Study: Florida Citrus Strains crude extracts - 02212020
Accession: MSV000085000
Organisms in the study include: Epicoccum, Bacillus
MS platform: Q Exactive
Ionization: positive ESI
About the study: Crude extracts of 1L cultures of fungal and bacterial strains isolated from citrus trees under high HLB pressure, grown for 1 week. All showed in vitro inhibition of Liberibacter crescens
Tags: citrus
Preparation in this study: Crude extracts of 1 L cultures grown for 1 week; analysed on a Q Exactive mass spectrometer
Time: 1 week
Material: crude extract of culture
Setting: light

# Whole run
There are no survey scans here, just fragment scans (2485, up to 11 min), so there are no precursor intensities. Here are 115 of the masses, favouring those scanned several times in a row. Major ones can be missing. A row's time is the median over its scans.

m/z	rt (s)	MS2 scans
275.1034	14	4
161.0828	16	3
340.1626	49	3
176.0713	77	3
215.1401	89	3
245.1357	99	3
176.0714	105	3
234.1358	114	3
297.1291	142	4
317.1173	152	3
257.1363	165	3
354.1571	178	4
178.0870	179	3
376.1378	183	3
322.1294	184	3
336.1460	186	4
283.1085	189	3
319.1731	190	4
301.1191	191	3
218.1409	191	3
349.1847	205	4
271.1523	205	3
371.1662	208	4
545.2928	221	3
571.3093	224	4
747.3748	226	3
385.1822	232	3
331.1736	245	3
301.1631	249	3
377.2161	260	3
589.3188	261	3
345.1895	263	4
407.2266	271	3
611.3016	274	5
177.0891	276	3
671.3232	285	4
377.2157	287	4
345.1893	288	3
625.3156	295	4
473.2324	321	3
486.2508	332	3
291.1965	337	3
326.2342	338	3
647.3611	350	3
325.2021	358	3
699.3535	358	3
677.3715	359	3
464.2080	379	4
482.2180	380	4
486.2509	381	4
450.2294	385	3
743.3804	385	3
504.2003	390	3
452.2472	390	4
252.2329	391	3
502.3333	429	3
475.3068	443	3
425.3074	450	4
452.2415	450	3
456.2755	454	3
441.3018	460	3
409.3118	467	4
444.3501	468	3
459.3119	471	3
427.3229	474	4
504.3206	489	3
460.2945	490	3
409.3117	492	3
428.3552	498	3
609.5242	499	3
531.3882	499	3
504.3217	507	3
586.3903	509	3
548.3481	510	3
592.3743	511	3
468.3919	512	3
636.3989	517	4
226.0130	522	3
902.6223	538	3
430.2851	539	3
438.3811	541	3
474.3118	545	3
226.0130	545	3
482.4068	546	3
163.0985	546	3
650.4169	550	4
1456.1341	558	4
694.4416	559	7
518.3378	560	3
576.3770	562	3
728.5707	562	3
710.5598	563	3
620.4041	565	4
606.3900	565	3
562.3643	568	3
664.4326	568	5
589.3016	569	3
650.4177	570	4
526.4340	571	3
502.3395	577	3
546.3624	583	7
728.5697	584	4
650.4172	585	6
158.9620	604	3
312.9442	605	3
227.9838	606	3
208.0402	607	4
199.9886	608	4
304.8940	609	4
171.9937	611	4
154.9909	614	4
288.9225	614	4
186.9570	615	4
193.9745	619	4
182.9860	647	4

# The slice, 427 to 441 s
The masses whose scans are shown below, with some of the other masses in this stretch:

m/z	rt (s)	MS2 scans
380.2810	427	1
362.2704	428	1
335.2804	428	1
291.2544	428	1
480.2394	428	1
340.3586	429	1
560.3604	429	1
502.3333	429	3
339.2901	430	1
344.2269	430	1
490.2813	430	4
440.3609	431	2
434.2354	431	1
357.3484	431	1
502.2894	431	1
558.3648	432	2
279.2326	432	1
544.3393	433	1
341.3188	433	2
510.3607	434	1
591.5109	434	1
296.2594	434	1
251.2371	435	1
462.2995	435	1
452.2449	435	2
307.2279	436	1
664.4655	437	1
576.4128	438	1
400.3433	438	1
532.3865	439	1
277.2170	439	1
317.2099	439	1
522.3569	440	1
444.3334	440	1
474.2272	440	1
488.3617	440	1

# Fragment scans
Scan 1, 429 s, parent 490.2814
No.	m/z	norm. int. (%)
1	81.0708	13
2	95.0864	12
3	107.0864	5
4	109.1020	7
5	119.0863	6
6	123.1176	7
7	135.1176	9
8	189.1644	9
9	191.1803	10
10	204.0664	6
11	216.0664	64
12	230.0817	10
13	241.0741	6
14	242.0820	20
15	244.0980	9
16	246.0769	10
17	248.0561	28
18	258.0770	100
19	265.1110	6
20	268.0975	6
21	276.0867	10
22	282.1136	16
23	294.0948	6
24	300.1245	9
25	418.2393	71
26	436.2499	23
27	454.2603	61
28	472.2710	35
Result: The ion is C27H40NO7+.
Fragment ions: 81.0708: C6H9+ | 95.0864: C7H11+ | 107.0864: C8H11+ | 109.1020: C8H13+ | 119.0863: C9H11+ | 123.1176: C9H15+ | 135.1176: C10H15+ | 189.1644: C14H21+ | 191.1803: C14H23+ | 204.0664: C11H10NO3+ | 216.0664: C12H10NO3+ | 230.0817: C13H12NO3+ | 242.0820: C14H12NO3+ | 244.0980: C14H14NO3+ | 246.0769: C13H12NO4+ | 248.0561: C12H10NO5+ | 258.0770: C14H12NO4+ | 268.0975: C16H14NO3+ | 300.1245: C17H18NO4+ | 418.2393: C27H32NO3+ | 436.2499: C27H34NO4+ | 454.2603: C27H36NO5+ | 472.2710: C27H38NO6+

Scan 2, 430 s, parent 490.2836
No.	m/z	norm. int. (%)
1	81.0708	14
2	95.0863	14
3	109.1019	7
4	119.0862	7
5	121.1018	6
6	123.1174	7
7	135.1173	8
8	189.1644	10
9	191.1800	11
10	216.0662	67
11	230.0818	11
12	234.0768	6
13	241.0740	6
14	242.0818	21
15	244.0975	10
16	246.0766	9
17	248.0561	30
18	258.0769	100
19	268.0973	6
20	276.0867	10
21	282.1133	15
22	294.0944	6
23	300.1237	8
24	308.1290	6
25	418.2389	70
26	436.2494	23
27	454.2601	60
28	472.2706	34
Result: Likely formula C27H39NO7 ([M+H]+, ion C27H40NO7+).
Fragment ions: 81.0708: C6H9+ | 95.0863: C7H11+ | 109.1019: C8H13+ | 119.0862: C9H11+ | 121.1018: C9H13+ | 123.1174: C9H15+ | 135.1173: C10H15+ | 189.1644: C14H21+ | 191.1800: C14H23+ | 216.0662: C12H10NO3+ | 230.0818: C13H12NO3+ | 234.0768: C12H12NO4+ | 242.0818: C14H12NO3+ | 244.0975: C14H14NO3+ | 246.0766: C13H12NO4+ | 248.0561: C12H10NO5+ | 258.0769: C14H12NO4+ | 268.0973: C16H14NO3+ | 300.1237: C17H18NO4+ | 418.2389: C27H32NO3+ | 436.2494: C27H34NO4+ | 454.2601: C27H36NO5+ | 472.2706: C27H38NO6+

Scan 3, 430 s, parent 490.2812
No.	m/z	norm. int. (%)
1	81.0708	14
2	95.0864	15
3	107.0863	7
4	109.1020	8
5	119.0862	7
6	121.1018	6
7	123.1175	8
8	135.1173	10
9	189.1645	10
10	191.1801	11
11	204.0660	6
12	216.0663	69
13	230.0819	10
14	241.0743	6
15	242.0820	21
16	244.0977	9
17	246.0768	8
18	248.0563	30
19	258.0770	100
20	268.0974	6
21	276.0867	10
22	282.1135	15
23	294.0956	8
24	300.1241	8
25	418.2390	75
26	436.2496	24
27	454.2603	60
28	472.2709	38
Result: Likely formula C27H39NO7 ([M+H]+, ion C27H40NO7+).
Fragment ions: 81.0708: C6H9+ | 95.0864: C7H11+ | 107.0863: C8H11+ | 109.1020: C8H13+ | 119.0862: C9H11+ | 121.1018: C9H13+ | 123.1175: C9H15+ | 135.1173: C10H15+ | 189.1645: C14H21+ | 191.1801: C14H23+ | 204.0660: C11H10NO3+ | 216.0663: C12H10NO3+ | 230.0819: C13H12NO3+ | 242.0820: C14H12NO3+ | 244.0977: C14H14NO3+ | 246.0768: C13H12NO4+ | 248.0563: C12H10NO5+ | 258.0770: C14H12NO4+ | 268.0974: C16H14NO3+ | 300.1241: C17H18NO4+ | 418.2390: C27H32NO3+ | 436.2496: C27H34NO4+ | 454.2603: C27H36NO5+ | 472.2709: C27H38NO6+

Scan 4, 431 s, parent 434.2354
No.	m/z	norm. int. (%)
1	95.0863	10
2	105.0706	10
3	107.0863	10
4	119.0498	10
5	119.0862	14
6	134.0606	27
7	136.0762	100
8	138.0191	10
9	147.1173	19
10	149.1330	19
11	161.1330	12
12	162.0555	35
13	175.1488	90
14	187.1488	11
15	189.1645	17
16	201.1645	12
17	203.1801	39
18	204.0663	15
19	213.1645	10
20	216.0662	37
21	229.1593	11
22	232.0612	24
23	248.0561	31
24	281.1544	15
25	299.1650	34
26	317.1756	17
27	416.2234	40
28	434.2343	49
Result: Likely formula C27H31NO4 ([M+H]+, ion C27H32NO4+).
Candidates for C27H31NO4 [M+H]+, with the chance of each: 47% Ilicicolin H, CC=CC1C(C(=O)c2c(O)ncc(-c3ccc(O)cc3)c2O)C=C(C)C2CCC(C)CC21 | 53% other
Fragment ions: 95.0863: C7H11+ | 105.0706: C8H9+ | 107.0863: C8H11+ | 119.0498: C8H7O+ | 119.0862: C9H11+ | 134.0606: C8H8NO+ | 136.0762: C8H10NO+ | 138.0191: C6H4NO3+ | 147.1173: C11H15+ | 149.1330: C11H17+ | 161.1330: C12H17+ | 162.0555: C9H8NO2+ | 175.1488: C13H19+ | 187.1488: C14H19+ | 189.1645: C14H21+ | 201.1645: C15H21+ | 203.1801: C15H23+ | 204.0663: C11H10NO3+ | 213.1645: C16H21+ | 216.0662: C12H10NO3+ | 229.1593: C16H21O+ | 232.0612: C12H10NO4+ | 281.1544: C19H21O2+ | 299.1650: C19H23O3+ | 317.1756: C19H25O4+ | 416.2234: C27H30NO3+ | 434.2343: C27H32NO4+ (precursor)

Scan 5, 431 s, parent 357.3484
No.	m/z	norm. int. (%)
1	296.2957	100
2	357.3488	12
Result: [M+H]+ of C21H44N2O2; a weak lead is 3-(hexadecanoylamino)-N,N-dimethylpropan-1-amine oxide, CCCCCCCCCCCCCCCC(=O)NCCC[N+](C)(C)[O-] or something close to it. Class: Fatty Acyls.
Fragment ions: 296.2957: C19H38NO+ | 357.3488: C21H45N2O2+ (precursor)

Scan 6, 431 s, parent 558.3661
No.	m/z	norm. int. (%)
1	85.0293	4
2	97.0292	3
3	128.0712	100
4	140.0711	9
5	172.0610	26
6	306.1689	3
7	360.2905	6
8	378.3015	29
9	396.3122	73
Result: [M+H]+ of C29H51NO9; a weak lead is Epicoccamide, CC(CCCCCCCCCCCCCCOC1OC(CO)C(O)C(O)C1O)C(O)=C1C(=O)C(C)N(C)C1=O or something close to it. Class: Fatty Acyls.
Fragment ions: 128.0712: C6H10NO2+ | 140.0711: C7H10NO2+ | 172.0610: C7H10NO4+ | 360.2905: C23H38NO2+ | 378.3015: C23H40NO3+ | 396.3122: C23H42NO4+

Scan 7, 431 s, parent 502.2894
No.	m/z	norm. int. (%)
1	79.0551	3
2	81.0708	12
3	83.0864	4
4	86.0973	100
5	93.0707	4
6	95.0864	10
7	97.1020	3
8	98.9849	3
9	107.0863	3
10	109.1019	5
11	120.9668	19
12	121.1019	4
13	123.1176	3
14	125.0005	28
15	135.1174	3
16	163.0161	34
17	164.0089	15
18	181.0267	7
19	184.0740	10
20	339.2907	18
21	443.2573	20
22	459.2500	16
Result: Likely the lipid LPC 15:1 (C23H46NO7P, [M+Na]+).
Fragment ions: 81.0708: C6H9+ | 86.0973: C5H12N+ | 95.0864: C7H11+ | 109.1019: C8H13+ | 164.0089: C2H8NNaO4P+ | 339.2907: C21H39O3+ | 459.2500: C21H41NaO7P+

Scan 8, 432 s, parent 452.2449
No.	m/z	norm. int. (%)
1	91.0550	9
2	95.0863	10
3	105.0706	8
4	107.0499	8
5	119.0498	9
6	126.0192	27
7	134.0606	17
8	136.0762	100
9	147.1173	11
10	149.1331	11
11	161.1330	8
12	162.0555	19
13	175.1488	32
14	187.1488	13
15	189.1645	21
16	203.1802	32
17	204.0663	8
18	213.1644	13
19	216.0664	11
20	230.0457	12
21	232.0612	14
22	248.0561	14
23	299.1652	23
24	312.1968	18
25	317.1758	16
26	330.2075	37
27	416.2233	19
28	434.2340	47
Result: The ion is C27H34NO5+.
Fragment ions: 91.0550: C7H7+ | 95.0863: C7H11+ | 105.0706: C8H9+ | 107.0499: C7H7O+ | 119.0498: C8H7O+ | 126.0192: C5H4NO3+ | 134.0606: C8H8NO+ | 136.0762: C8H10NO+ | 147.1173: C11H15+ | 149.1331: C11H17+ | 161.1330: C12H17+ | 162.0555: C9H8NO2+ | 175.1488: C13H19+ | 187.1488: C14H19+ | 189.1645: C14H21+ | 203.1802: C15H23+ | 204.0663: C11H10NO3+ | 213.1644: C16H21+ | 216.0664: C12H10NO3+ | 230.0457: C12H8NO4+ | 232.0612: C12H10NO4+ | 248.0561: C12H10NO5+ | 299.1652: C19H23O3+ | 312.1968: C20H26NO2+ | 317.1758: C19H25O4+ | 330.2075: C20H28NO3+ | 416.2233: C27H30NO3+ | 434.2340: C27H32NO4+

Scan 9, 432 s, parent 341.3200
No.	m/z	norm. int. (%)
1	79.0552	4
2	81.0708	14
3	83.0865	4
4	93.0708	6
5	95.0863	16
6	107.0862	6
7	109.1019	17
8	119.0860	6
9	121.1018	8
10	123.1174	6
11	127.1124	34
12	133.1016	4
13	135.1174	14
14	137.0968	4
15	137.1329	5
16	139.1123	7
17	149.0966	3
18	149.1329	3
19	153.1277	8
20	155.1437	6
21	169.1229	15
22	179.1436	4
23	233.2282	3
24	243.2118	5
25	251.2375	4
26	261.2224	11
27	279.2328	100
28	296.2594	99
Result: By mass alone: 139.1123 C9H15O+, 135.1174 C10H15+, 127.1124 C8H15O+, 123.1174 C9H15+, 121.1018 C9H13+, 119.0860 C9H11+, 109.1019 C8H13+, 107.0862 C8H11+, 95.0863 C7H11+, 93.0708 C7H9+, 81.0708 C6H9+.

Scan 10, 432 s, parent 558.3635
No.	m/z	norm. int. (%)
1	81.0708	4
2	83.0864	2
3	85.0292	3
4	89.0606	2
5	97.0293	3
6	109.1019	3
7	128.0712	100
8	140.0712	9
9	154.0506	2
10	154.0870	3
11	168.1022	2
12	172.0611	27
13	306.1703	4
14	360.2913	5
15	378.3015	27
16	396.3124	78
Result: [M+H]+ of C29H51NO9; a weak lead is Epicoccamide, CC(CCCCCCCCCCCCCCOC1OC(CO)C(O)C(O)C1O)C(O)=C1C(=O)C(C)N(C)C1=O or something close to it. Class: Fatty Acyls.
Fragment ions: 128.0712: C6H10NO2+ | 140.0712: C7H10NO2+ | 172.0611: C7H10NO4+ | 360.2913: C23H38NO2+ | 378.3015: C23H40NO3+ | 396.3124: C23H42NO4+

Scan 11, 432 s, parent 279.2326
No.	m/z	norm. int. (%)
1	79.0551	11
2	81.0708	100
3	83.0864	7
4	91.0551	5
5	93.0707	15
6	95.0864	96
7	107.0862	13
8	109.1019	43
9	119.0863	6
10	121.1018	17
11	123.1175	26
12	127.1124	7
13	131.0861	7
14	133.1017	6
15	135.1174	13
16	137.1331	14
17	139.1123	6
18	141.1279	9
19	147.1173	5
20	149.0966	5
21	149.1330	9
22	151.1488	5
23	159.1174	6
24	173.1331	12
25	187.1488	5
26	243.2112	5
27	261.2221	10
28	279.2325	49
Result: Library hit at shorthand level: FA 18:3 | C18H30O2 | [M+H]+. The chain is known only by its carbons and double bonds. Compound class: fatty acid.
Fragment ions: 79.0551: C6H7+ | 81.0708: C6H9+ | 83.0864: C6H11+ | 91.0551: C7H7+ | 93.0707: C7H9+ | 95.0864: C7H11+ | 107.0862: C8H11+ | 109.1019: C8H13+ | 119.0863: C9H11+ | 121.1018: C9H13+ | 123.1175: C9H15+ | 131.0861: C10H11+ | 133.1017: C10H13+ | 135.1174: C10H15+ | 137.1331: C10H17+ | 147.1173: C11H15+ | 149.0966: C10H13O+ | 149.1330: C11H17+ | 151.1488: C11H19+ | 243.2112: C18H27+ | 261.2221: C18H29O+ | 279.2325: C18H31O2+ (precursor)

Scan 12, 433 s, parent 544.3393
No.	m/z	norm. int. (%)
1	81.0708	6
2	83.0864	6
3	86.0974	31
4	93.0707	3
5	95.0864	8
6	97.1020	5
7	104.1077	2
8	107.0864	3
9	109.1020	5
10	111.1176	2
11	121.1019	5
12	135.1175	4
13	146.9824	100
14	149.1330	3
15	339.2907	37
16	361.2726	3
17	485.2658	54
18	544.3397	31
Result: Likely the lipid LPC 18:1 (C26H52NO7P, [M+Na]+).
Fragment ions: 81.0708: C6H9+ | 83.0864: C6H11+ | 86.0974: C5H12N+ | 95.0864: C7H11+ | 97.1020: C7H13+ | 109.1020: C8H13+ | 121.1019: C9H13+ | 135.1175: C10H15+ | 146.9824: C2H5NaO4P+ | 339.2907: C21H39O3+ | 485.2658: C23H43NaO7P+ | 544.3397: C26H52NNaO7P+ (precursor)

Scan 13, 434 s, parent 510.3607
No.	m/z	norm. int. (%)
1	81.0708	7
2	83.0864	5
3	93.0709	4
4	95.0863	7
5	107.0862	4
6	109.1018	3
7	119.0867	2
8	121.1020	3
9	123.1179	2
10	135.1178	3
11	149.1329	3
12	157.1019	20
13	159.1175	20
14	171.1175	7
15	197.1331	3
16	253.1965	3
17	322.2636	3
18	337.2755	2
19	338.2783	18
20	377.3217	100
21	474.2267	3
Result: Best ion formula, uncertain: C32H48NO4+.
Fragment ions: 81.0708: C6H9+ | 83.0864: C6H11+ | 95.0863: C7H11+ | 107.0862: C8H11+ | 157.1019: C12H13+ | 159.1175: C12H15+ | 171.1175: C13H15+ | 377.3217: C28H41+

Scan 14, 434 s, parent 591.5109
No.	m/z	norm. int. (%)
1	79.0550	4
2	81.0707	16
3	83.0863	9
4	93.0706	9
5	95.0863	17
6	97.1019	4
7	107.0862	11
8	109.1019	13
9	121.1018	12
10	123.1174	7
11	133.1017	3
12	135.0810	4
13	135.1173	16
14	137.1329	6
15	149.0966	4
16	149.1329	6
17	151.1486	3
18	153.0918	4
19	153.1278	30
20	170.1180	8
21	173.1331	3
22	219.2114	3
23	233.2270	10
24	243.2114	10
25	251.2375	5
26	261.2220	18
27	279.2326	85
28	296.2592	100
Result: Best ion formula, uncertain: C36H67N2O4+.
Fragment ions: 79.0550: C6H7+ | 81.0707: C6H9+ | 83.0863: C6H11+ | 93.0706: C7H9+ | 95.0863: C7H11+ | 107.0862: C8H11+ | 109.1019: C8H13+ | 121.1018: C9H13+ | 123.1174: C9H15+ | 135.1173: C10H15+ | 137.1329: C10H17+ | 149.1329: C11H17+ | 153.1278: C10H17O+ | 170.1180: C9H16NO2+ | 233.2270: C17H29+ | 243.2114: C18H27+ | 251.2375: C17H31O+ | 261.2220: C18H29O+ | 279.2326: C18H31O2+ | 296.2592: C18H34NO2+

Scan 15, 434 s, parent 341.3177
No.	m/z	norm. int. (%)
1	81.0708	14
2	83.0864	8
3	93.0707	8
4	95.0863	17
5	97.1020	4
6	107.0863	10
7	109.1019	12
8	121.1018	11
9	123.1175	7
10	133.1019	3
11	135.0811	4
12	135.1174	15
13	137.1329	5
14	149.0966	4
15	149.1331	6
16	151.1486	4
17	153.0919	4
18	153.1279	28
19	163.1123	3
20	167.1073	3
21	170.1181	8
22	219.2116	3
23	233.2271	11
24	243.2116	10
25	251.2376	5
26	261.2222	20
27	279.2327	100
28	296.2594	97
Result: Likely formula C20H40N2O2 ([M+H]+, ion C20H41N2O2+). This scan alone may not settle the call.
Candidates for C20H40N2O2 [M+H]+, with the chance of each: 7% N-Acetyl-Myristoyl-Putrescine, CCCCCCCCCCCCCC(=O)NCCCCNC(C)=O (in silico) | 93% other
Fragment ions: 81.0708: C6H9+ | 83.0864: C6H11+ | 93.0707: C7H9+ | 95.0863: C7H11+ | 107.0863: C8H11+ | 109.1019: C8H13+ | 121.1018: C9H13+ | 123.1175: C9H15+ | 135.1174: C10H15+ | 137.1329: C10H17+ | 149.1331: C11H17+ | 153.0919: C9H13O2+ | 153.1279: C10H17O+ | 170.1181: C9H16NO2+ | 233.2271: C17H29+ | 251.2376: C17H31O+ | 296.2594: C18H34NO2+

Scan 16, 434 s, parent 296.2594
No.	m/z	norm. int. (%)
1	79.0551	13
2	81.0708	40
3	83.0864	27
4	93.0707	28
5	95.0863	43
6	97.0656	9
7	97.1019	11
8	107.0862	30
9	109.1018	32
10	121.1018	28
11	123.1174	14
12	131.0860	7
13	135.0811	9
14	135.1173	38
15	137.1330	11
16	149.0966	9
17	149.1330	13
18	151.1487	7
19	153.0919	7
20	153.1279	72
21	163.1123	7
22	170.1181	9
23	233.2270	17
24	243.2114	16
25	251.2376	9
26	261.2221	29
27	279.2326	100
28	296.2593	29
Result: Comes out with scan 11, and the two masses fit one molecule, C18H30O2, as [M+H]+ there and [M+NH4]+ here. That would make the ion C18H34NO2+.
Fragment ions: 79.0551: C6H7+ | 81.0708: C6H9+ | 83.0864: C6H11+ | 93.0707: C7H9+ | 95.0863: C7H11+ | 97.0656: C6H9O+ | 97.1019: C7H13+ | 107.0862: C8H11+ | 109.1018: C8H13+ | 121.1018: C9H13+ | 123.1174: C9H15+ | 131.0860: C10H11+ | 135.0811: C9H11O+ | 135.1173: C10H15+ | 137.1330: C10H17+ | 149.0966: C10H13O+ | 149.1330: C11H17+ | 151.1487: C11H19+ | 153.0919: C9H13O2+ | 153.1279: C10H17O+ | 170.1181: C9H16NO2+ | 233.2270: C17H29+ | 243.2114: C18H27+ | 251.2376: C17H31O+ | 261.2221: C18H29O+ | 279.2326: C18H31O2+ | 296.2593: C18H34NO2+ (precursor)

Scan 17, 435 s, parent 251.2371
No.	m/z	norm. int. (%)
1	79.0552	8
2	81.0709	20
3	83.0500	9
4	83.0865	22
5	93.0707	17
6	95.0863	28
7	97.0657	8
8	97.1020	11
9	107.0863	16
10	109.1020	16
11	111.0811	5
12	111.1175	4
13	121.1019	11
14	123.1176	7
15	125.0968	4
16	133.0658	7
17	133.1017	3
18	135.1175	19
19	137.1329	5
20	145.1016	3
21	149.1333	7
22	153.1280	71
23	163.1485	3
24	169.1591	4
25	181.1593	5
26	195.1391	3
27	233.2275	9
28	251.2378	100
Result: The ion is C17H31O+.
Fragment ions: 79.0552: C6H7+ | 81.0709: C6H9+ | 83.0500: C5H7O+ | 83.0865: C6H11+ | 93.0707: C7H9+ | 95.0863: C7H11+ | 97.0657: C6H9O+ | 97.1020: C7H13+ | 107.0863: C8H11+ | 109.1020: C8H13+ | 111.0811: C7H11O+ | 111.1175: C8H15+ | 121.1019: C9H13+ | 123.1176: C9H15+ | 125.0968: C8H13O+ | 135.1175: C10H15+ | 137.1329: C10H17+ | 149.1333: C11H17+ | 153.1280: C10H17O+ | 163.1485: C12H19+ | 169.1591: C11H21O+ | 181.1593: C12H21O+ | 233.2275: C17H29+ | 251.2378: C17H31O+ (precursor)

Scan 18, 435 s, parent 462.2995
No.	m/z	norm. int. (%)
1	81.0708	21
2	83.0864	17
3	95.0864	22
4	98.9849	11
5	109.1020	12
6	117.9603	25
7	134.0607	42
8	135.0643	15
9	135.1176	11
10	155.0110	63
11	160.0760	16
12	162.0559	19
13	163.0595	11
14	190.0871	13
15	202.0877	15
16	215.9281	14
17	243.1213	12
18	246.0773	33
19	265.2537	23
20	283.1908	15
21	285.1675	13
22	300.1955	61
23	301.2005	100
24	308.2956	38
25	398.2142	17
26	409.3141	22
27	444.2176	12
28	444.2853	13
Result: By mass alone: 135.1176 C10H15+, 109.1020 C8H13+, 95.0864 C7H11+, 83.0864 C6H11+, 81.0708 C6H9+.

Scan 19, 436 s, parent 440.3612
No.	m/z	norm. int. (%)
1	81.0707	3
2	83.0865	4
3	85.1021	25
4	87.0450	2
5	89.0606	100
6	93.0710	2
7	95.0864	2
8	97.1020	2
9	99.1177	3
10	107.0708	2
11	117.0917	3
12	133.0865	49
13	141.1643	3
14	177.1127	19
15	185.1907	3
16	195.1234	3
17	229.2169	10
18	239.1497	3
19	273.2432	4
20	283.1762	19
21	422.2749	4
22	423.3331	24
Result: Likely formula C22H46O7 ([M+NH4]+, ion C22H50NO7+). Class: Organooxygen compounds.
Candidates for C22H46O7 [M+NH4]+, with the chance of each: 45% CCCCCCCCCCOCCOCCOCCOCCOCCOCCO | 6% CC(C)CCCCCCCOCCOCCOCCOCCOCCOCCO | 49% other
Fragment ions: 85.1021: C6H13+ | 89.0606: C4H9O2+ | 133.0865: C6H13O3+ | 177.1127: C8H17O4+ | 229.2169: C14H29O2+ | 283.1762: C12H27O7+ | 423.3331: C22H47O7+

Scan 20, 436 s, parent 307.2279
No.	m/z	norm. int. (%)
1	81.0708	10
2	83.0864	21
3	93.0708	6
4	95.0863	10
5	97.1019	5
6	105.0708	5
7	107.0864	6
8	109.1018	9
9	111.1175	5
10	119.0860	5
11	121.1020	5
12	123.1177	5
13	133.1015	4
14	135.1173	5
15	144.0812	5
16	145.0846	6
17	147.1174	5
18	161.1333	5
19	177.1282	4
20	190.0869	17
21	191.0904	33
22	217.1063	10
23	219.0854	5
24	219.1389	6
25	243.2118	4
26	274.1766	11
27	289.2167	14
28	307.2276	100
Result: The ion is C19H31O3+.
Candidates for C19H30O3 [M+H]+, with the chance of each: 7% Oxandrolone, CC12COC(=O)CC1CCC1C2CCC2(C)C1CCC2(C)O | 6% CC1(O)CCCC2(C)C1CCC13CC(CCC12)C(C(=O)O)C3 | 4% CC(CCC1=CC(=O)CC2C(C)(C)CCCC12C)CC(=O)O | 83% other
Fragment ions: 81.0708: C6H9+ | 83.0864: C6H11+ | 93.0708: C7H9+ | 95.0863: C7H11+ | 97.1019: C7H13+ | 105.0708: C8H9+ | 107.0864: C8H11+ | 109.1018: C8H13+ | 111.1175: C8H15+ | 119.0860: C9H11+ | 121.1020: C9H13+ | 123.1177: C9H15+ | 133.1015: C10H13+ | 135.1173: C10H15+ | 147.1174: C11H15+ | 161.1333: C12H17+ | 177.1282: C12H17O+ | 219.1389: C14H19O2+ | 243.2118: C18H27+ | 289.2167: C19H29O2+ | 307.2276: C19H31O3+ (precursor)

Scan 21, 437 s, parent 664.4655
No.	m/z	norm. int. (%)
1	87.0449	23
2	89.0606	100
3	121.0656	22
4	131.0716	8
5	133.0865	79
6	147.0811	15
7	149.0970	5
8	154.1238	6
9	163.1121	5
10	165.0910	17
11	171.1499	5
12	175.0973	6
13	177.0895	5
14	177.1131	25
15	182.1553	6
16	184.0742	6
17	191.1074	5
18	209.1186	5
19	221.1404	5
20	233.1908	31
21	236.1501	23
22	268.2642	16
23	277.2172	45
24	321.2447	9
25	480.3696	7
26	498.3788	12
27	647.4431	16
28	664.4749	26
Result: The ion is C34H66NO11+.
Fragment ions: 87.0449: C4H7O2+ | 89.0606: C4H9O2+ | 121.0656: C8H9O+ | 131.0716: C6H11O3+ | 133.0865: C6H13O3+ | 147.0811: C10H11O+ | 149.0970: C10H13O+ | 154.1238: C9H16NO+ | 163.1121: C11H15O+ | 165.0910: C10H13O2+ | 175.0973: C8H15O4+ | 177.1131: C8H17O4+ | 182.1553: C11H20NO+ | 191.1074: C12H15O2+ | 209.1186: C12H17O3+ | 221.1404: C10H21O5+ | 233.1908: C16H25O+ | 236.1501: C10H22NO5+ | 268.2642: C17H34NO+ | 277.2172: C18H29O2+ | 321.2447: C20H33O3+

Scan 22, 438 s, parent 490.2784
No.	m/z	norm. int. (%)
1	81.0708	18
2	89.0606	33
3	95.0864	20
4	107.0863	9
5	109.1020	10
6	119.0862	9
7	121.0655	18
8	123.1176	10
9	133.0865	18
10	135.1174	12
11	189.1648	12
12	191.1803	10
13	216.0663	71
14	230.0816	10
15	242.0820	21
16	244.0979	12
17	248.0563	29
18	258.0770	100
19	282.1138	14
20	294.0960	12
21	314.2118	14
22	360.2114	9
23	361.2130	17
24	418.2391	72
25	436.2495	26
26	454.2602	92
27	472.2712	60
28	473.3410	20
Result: Formula candidates: C20H45NO10P+ 0.45; C25H41NNaO7+ 0.38. By mass alone: 135.1174 C10H15+, 133.0865 C6H13O3+, 123.1176 C9H15+, 121.0655 C8H9O+, 119.0862 C9H11+, 109.1020 C8H13+, 107.0863 C8H11+, 95.0864 C7H11+, 89.0606 C4H9O2+, 81.0708 C6H9+. Possible markers: 133.0865 (polyethylene glycol unit), 89.0606 (polyethylene glycol unit).

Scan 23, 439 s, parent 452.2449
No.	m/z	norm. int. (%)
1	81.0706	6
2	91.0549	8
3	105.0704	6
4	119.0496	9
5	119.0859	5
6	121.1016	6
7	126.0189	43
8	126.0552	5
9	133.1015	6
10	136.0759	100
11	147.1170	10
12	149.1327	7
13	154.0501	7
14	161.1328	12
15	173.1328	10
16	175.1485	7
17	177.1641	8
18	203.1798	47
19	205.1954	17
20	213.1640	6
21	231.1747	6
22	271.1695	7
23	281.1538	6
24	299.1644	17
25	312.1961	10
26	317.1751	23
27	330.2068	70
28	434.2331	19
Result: The ion is C27H34NO5+.
Fragment ions: 81.0706: C6H9+ | 91.0549: C7H7+ | 105.0704: C8H9+ | 119.0496: C8H7O+ | 119.0859: C9H11+ | 121.1016: C9H13+ | 126.0189: C5H4NO3+ | 126.0552: C6H8NO2+ | 133.1015: C10H13+ | 136.0759: C8H10NO+ | 147.1170: C11H15+ | 149.1327: C11H17+ | 154.0501: C7H8NO3+ | 161.1328: C12H17+ | 173.1328: C13H17+ | 175.1485: C13H19+ | 177.1641: C13H21+ | 203.1798: C15H23+ | 205.1954: C15H25+ | 213.1640: C16H21+ | 231.1747: C16H23O+ | 312.1961: C17H28O5+• | 330.2068: C20H28NO3+ | 434.2331: C27H32NO4+

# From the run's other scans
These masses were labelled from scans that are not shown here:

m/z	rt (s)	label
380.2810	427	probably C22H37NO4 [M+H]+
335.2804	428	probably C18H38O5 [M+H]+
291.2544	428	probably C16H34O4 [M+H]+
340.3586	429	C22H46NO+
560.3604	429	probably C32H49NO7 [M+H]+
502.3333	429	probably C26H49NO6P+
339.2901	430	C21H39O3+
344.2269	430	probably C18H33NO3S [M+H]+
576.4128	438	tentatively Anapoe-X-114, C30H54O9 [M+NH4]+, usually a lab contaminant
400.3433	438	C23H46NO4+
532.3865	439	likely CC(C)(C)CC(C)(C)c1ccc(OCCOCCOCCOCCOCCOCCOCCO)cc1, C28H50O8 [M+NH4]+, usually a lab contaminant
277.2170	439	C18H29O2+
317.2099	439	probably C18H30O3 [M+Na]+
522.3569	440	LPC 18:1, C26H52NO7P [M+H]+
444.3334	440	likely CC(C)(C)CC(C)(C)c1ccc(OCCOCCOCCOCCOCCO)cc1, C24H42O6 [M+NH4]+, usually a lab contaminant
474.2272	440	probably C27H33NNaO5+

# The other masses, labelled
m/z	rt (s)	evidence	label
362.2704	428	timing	probably [M+H-H2O]+ of the molecule that gives 380.2810 (C22H37NO4)
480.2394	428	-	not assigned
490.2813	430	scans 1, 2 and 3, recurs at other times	probably C27H39NO7 [M+H]+ (perhaps background, or a peak's tail)
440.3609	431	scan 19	probably C22H46O7 [M+NH4]+
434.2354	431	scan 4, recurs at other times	probably C27H31NO4 [M+H]+ (perhaps background, or a peak's tail)
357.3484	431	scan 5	tentatively 3-(hexadecanoylamino)-N,N-dimethylpropan-1-amine oxide or an isomer, C21H44N2O2 [M+H]+, usually a lab contaminant
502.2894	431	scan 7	likely LPC 15:1, C23H46NO7P [M+Na]+
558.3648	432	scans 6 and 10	tentatively Epicoccamide or an isomer, C29H51NO9 [M+H]+
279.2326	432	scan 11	putatively FA 18:3, C18H30O2 [M+H]+
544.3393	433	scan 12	likely LPC 18:1, C26H52NO7P [M+Na]+
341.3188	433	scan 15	probably C20H40N2O2 [M+H]+
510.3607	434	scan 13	tentatively C32H48NO4+
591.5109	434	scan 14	tentatively C36H67N2O4+
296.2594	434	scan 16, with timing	probably [M+NH4]+ of the molecule that gives 279.2326 (putatively FA 18:3)
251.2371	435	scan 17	C17H31O+
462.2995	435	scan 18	not assigned
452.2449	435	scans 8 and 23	C27H34NO5+
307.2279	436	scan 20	C19H31O3+
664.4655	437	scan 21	C34H66NO11+
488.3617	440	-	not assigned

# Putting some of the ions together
- At 427 s, 2 masses probably come from one molecule, C22H37NO4: 380.2810 [M+H]+ and 362.2704 [M+H-H2O]+.
- At 432 s, 2 masses probably come from one molecule, putatively FA 18:3 (C18H30O2): 279.2326 [M+H]+ and 296.2594 [M+NH4]+.